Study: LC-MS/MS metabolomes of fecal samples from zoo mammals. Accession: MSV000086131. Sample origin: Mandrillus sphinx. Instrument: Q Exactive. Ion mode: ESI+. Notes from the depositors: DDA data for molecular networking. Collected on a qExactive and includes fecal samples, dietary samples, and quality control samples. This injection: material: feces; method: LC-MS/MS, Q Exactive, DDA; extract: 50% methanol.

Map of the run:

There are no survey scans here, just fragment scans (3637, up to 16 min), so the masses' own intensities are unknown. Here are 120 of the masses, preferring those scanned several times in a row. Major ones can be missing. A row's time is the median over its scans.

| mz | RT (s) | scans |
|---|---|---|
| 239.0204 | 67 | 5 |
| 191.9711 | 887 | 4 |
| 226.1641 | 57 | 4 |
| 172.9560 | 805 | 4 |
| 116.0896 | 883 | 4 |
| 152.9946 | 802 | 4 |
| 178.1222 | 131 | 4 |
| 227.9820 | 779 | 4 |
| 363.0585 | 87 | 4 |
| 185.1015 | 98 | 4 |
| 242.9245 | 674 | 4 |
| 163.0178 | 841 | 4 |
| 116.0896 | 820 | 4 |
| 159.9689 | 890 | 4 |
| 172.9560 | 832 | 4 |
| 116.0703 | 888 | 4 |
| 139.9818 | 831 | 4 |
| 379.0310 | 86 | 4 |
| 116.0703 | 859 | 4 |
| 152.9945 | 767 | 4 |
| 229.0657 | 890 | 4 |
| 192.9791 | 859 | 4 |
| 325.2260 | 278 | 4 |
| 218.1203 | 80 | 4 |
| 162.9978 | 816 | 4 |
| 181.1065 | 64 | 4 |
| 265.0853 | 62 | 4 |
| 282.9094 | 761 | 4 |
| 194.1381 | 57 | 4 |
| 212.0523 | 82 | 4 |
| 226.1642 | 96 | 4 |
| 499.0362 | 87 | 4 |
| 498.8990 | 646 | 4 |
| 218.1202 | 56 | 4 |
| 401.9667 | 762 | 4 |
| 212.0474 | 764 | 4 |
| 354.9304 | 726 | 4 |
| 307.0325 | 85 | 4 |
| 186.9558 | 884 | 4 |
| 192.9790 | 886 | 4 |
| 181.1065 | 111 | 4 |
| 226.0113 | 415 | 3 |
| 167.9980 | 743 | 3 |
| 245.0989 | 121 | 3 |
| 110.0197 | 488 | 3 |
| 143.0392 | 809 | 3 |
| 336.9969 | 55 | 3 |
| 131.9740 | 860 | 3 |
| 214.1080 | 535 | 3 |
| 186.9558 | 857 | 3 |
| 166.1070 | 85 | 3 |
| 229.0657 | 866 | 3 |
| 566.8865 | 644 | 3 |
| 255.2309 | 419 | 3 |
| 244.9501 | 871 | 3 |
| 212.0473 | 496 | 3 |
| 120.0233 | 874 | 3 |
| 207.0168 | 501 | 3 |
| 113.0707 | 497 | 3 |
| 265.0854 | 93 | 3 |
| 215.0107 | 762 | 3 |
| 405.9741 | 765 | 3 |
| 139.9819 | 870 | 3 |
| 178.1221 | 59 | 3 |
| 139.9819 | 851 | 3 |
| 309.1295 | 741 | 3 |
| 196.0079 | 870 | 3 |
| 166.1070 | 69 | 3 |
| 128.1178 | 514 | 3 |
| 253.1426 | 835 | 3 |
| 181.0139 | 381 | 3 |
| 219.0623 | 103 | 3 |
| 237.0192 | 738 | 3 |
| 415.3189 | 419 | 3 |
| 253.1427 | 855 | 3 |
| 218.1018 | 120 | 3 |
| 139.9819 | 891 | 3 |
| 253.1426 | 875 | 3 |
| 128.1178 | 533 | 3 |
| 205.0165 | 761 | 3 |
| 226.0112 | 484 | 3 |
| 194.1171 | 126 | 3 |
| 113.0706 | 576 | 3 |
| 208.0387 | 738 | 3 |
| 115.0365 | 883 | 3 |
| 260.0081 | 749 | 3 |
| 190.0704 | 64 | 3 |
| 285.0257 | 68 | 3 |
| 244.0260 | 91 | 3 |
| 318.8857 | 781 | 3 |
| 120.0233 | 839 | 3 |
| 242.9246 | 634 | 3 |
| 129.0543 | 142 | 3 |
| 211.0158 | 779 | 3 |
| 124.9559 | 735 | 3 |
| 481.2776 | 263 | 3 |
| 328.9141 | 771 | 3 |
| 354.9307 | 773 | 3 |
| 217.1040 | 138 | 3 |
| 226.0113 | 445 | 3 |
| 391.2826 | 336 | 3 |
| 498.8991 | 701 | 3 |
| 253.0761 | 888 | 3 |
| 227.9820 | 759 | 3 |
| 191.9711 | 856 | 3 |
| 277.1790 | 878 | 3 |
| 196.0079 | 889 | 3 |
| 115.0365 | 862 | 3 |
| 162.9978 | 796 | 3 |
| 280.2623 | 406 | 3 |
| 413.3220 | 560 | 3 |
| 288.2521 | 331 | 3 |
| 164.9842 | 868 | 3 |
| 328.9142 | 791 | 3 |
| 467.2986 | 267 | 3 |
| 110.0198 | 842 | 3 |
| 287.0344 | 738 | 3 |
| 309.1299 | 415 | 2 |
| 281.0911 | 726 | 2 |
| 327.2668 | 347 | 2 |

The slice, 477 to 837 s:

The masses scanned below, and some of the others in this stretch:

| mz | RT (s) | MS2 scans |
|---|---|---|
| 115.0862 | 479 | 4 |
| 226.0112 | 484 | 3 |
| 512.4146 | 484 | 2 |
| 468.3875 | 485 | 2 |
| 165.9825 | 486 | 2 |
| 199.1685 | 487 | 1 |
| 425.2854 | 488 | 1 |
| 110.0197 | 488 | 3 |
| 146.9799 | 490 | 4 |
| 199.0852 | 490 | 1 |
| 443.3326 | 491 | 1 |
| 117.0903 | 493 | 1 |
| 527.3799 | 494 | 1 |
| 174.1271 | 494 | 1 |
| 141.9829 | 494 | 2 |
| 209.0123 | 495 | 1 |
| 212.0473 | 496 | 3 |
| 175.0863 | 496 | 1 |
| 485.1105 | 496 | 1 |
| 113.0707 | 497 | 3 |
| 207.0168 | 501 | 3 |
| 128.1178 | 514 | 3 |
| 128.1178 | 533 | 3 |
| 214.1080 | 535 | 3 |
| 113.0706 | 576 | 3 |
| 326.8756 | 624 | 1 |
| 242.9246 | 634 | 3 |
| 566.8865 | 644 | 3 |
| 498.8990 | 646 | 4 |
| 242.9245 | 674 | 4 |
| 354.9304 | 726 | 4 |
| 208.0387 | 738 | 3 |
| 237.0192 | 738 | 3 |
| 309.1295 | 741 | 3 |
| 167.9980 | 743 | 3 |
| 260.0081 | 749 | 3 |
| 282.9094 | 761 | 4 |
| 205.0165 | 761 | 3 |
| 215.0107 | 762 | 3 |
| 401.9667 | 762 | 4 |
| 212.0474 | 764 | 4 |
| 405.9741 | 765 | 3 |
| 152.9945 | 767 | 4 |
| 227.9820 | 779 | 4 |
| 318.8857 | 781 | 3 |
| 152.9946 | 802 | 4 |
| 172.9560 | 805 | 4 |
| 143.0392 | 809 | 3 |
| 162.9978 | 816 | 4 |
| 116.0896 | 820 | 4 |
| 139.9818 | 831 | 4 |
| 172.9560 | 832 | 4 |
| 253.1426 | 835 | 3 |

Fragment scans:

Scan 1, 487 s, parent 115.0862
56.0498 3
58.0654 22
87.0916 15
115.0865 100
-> [M+H]+ of C5H10N2O; best candidate, uncertain: 1,3-Dimethyl-2-imidazolidinone, CN1CCN(C)C1=O. (p = 0.68).
Annotated peaks: 115.0865: C5H11N2O+ precursor; 87.0916: C4H11N2+ (CO lost); 58.0654: C3H8N+ (C2H3NO lost); 56.0498: C3H6N+ (C2H5NO lost)
Ranked candidates for C5H10N2O [M+H]+: 1,3-Dimethyl-2-imidazolidinone, CN1CCN(C)C1=O, p=0.68; 1-methylpiperazin-2-one, CN1CCNCC1=O, p=0.07; other, p=0.25

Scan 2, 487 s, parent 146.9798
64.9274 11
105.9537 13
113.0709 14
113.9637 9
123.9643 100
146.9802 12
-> Likely inorganic or metal-containing ion. (p = 0.80)

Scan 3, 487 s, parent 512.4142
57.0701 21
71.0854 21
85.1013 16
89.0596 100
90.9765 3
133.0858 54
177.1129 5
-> [M+NH4]+ of C26H54O8; a weak lead is Dodecylheptaglycol, CCCCCCCCCCCCOCCOCCOCCOCCOCCOCCOCCO or something close to it. (p = 0.52). Class: Organooxygen compounds.
Annotated peaks: 177.1129: C8H17O4+; 133.0858: C6H13O3+; 89.0596: C4H9O2+; 85.1013: C6H13+; 71.0854: C5H11+; 57.0701: C4H9+

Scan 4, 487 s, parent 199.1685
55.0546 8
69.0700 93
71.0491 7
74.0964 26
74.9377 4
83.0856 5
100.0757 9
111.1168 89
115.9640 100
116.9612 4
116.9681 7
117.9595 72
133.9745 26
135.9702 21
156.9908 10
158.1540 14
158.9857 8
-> The ion is C12H23O2+. Much of the strong signal is not assigned to this ion.

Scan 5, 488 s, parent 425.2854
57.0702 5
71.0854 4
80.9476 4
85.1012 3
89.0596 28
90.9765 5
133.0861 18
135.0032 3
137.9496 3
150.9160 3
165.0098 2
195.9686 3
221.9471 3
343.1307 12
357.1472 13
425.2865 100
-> [M+Na]+ of C22H42O6; a weak lead is Span 40, CCCCCCCCCCCCCCCC(=O)OCC(O)C1OCC(O)C1O or something close to it. (p = 0.65). Class: Fatty Acyls.
Annotated peaks: 425.2865: C22H42NaO6+ precursor; 85.1012: C6H13+; 71.0854: C5H11+; 57.0702: C4H9+

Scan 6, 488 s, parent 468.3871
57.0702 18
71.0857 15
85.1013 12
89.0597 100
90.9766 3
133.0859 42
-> [M+NH4]+ of C24H50O7; a weak lead is Hexaethylene glycol monododecyl ether, CCCCCCCCCCCCOCCOCCOCCOCCOCCOCCO or something close to it. (p = 0.55). Class: Organooxygen compounds.
Annotated peaks: 85.1013: C6H13+; 71.0857: C5H11+; 57.0702: C4H9+

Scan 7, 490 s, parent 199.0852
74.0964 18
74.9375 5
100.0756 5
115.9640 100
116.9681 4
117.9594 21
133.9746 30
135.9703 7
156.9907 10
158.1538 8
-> Fragments with one fitting formula: 74.0964 C4H12N+. Formula: undetermined. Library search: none.

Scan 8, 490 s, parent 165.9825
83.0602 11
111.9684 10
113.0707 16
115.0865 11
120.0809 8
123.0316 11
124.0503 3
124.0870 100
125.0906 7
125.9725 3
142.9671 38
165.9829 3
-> Likely inorganic or metal-containing ion. A better scan would help confirm this. (p = 0.78)

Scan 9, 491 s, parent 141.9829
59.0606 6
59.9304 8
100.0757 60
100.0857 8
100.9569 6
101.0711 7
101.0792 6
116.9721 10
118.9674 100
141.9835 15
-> Likely inorganic or metal-containing ion. (p = 0.80)

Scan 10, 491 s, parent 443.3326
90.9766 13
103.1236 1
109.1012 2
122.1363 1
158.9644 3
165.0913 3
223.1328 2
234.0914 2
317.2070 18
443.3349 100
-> Ion formula probably C23H48NaO6+. Another ion of the same compound would help confirm this.

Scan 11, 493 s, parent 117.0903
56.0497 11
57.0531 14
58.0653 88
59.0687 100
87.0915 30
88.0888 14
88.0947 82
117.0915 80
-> Fragments with one fitting formula: 87.0915 C4H11N2+, 58.0653 C3H8N+, 56.0497 C3H6N+. Formula: undetermined. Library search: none.

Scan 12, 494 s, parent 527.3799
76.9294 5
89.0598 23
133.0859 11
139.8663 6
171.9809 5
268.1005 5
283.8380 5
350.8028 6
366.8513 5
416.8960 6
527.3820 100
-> Fragments with one fitting formula: 133.0859 C6H13O3+, 89.0598 C4H9O2+. Possible markers: 133.0859 (polyethylene glycol unit), 89.0598 (polyethylene glycol unit). Formula: undetermined. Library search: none.

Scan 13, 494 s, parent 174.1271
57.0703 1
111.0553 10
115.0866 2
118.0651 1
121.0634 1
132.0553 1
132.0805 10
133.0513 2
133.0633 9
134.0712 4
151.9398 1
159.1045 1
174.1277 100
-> Ion formula probably C12H16N+.

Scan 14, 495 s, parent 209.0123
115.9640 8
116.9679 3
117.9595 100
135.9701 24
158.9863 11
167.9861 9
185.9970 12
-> Likely inorganic or metal-containing ion. (p = 0.80)

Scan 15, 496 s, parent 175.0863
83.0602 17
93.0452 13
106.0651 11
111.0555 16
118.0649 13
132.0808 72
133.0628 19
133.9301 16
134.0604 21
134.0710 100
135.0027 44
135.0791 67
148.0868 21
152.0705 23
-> Losses from the precursor: HNCO to 132.0808. Fragments with one fitting formula: 134.0710 C7H8N3+, 132.0808 C9H10N+, 118.0649 C8H8N+, 111.0555 C5H7N2O+, 106.0651 C7H8N+, 93.0452 C5H5N2+, 83.0602 C4H7N2+. Formula: undetermined. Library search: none.

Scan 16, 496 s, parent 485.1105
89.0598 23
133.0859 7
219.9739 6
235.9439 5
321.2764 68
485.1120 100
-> Ion formula probably C23H21F3N2NaO3S+. Another ion of the same compound would help confirm this.

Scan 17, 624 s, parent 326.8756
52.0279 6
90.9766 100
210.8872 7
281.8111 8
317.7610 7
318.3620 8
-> Likely inorganic or metal-containing ion. (p = 0.65)

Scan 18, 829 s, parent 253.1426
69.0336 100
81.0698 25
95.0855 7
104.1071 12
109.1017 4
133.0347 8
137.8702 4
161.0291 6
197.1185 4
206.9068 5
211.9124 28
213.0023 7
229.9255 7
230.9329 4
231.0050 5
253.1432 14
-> Ion formula probably C14H21O4+. The call may need more than this one scan. (p = 0.68).
Annotated peaks: 253.1432: C14H21O4+ precursor; 109.1017: C8H13+; 95.0855: C7H11+; 81.0698: C6H9+; 69.0336: C4H5O+

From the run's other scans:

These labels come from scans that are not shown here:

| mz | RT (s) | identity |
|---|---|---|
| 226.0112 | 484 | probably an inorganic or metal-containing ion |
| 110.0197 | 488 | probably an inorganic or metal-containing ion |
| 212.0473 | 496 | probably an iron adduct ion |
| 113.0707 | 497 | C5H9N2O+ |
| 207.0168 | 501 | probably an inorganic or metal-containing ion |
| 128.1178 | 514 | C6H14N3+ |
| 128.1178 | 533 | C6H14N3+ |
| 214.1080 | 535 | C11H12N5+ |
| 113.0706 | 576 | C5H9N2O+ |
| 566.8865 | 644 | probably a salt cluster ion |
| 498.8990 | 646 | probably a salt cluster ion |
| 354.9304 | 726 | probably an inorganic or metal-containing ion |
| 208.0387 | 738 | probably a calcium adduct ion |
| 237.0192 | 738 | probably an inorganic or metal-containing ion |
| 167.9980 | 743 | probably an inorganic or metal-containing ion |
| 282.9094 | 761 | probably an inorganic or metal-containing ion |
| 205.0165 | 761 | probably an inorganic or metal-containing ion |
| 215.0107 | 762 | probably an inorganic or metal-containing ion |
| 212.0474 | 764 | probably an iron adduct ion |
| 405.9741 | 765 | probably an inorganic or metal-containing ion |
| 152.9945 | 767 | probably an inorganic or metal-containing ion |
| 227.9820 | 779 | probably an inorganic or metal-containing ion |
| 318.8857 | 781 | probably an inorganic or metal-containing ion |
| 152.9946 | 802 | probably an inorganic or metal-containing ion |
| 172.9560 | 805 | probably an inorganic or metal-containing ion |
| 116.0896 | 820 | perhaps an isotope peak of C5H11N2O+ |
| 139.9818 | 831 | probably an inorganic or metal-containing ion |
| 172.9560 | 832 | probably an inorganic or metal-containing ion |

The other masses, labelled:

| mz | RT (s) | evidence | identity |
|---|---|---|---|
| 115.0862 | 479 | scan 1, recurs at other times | tentatively 1,3-Dimethyl-2-imidazolidinone, C5H10N2O [M+H]+ (perhaps background, or a peak's tail) |
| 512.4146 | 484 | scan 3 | tentatively Dodecylheptaglycol or an isomer, C26H54O8 [M+NH4]+, usually a lab contaminant |
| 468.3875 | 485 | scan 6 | tentatively Hexaethylene glycol monododecyl ether or an isomer, C24H50O7 [M+NH4]+, usually a lab contaminant |
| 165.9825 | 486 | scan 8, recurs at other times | probably an inorganic or metal-containing ion (perhaps background, or a peak's tail) |
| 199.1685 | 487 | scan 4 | probably C12H23O2+ (the spectrum may be mixed) |
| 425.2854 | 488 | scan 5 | tentatively Span 40 or an isomer, C22H42O6 [M+Na]+, usually a lab contaminant |
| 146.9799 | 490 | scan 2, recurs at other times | probably an inorganic or metal-containing ion (perhaps background, or a peak's tail) |
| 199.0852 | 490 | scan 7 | no label |
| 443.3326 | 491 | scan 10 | tentatively C23H48NaO6+ |
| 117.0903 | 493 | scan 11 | no label |
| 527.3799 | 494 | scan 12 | no label |
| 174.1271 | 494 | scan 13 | tentatively C12H16N+ |
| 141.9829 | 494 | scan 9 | probably an inorganic or metal-containing ion |
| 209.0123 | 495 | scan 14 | probably an inorganic or metal-containing ion |
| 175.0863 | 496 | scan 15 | no label |
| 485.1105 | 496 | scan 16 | tentatively C23H21F3N2NaO3S+ |
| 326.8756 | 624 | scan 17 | probably an inorganic or metal-containing ion |
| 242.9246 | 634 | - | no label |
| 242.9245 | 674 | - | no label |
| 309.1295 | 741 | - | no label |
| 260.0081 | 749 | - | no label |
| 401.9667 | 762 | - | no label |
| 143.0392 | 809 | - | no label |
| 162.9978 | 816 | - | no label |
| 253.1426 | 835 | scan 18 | tentatively C14H21O4+ |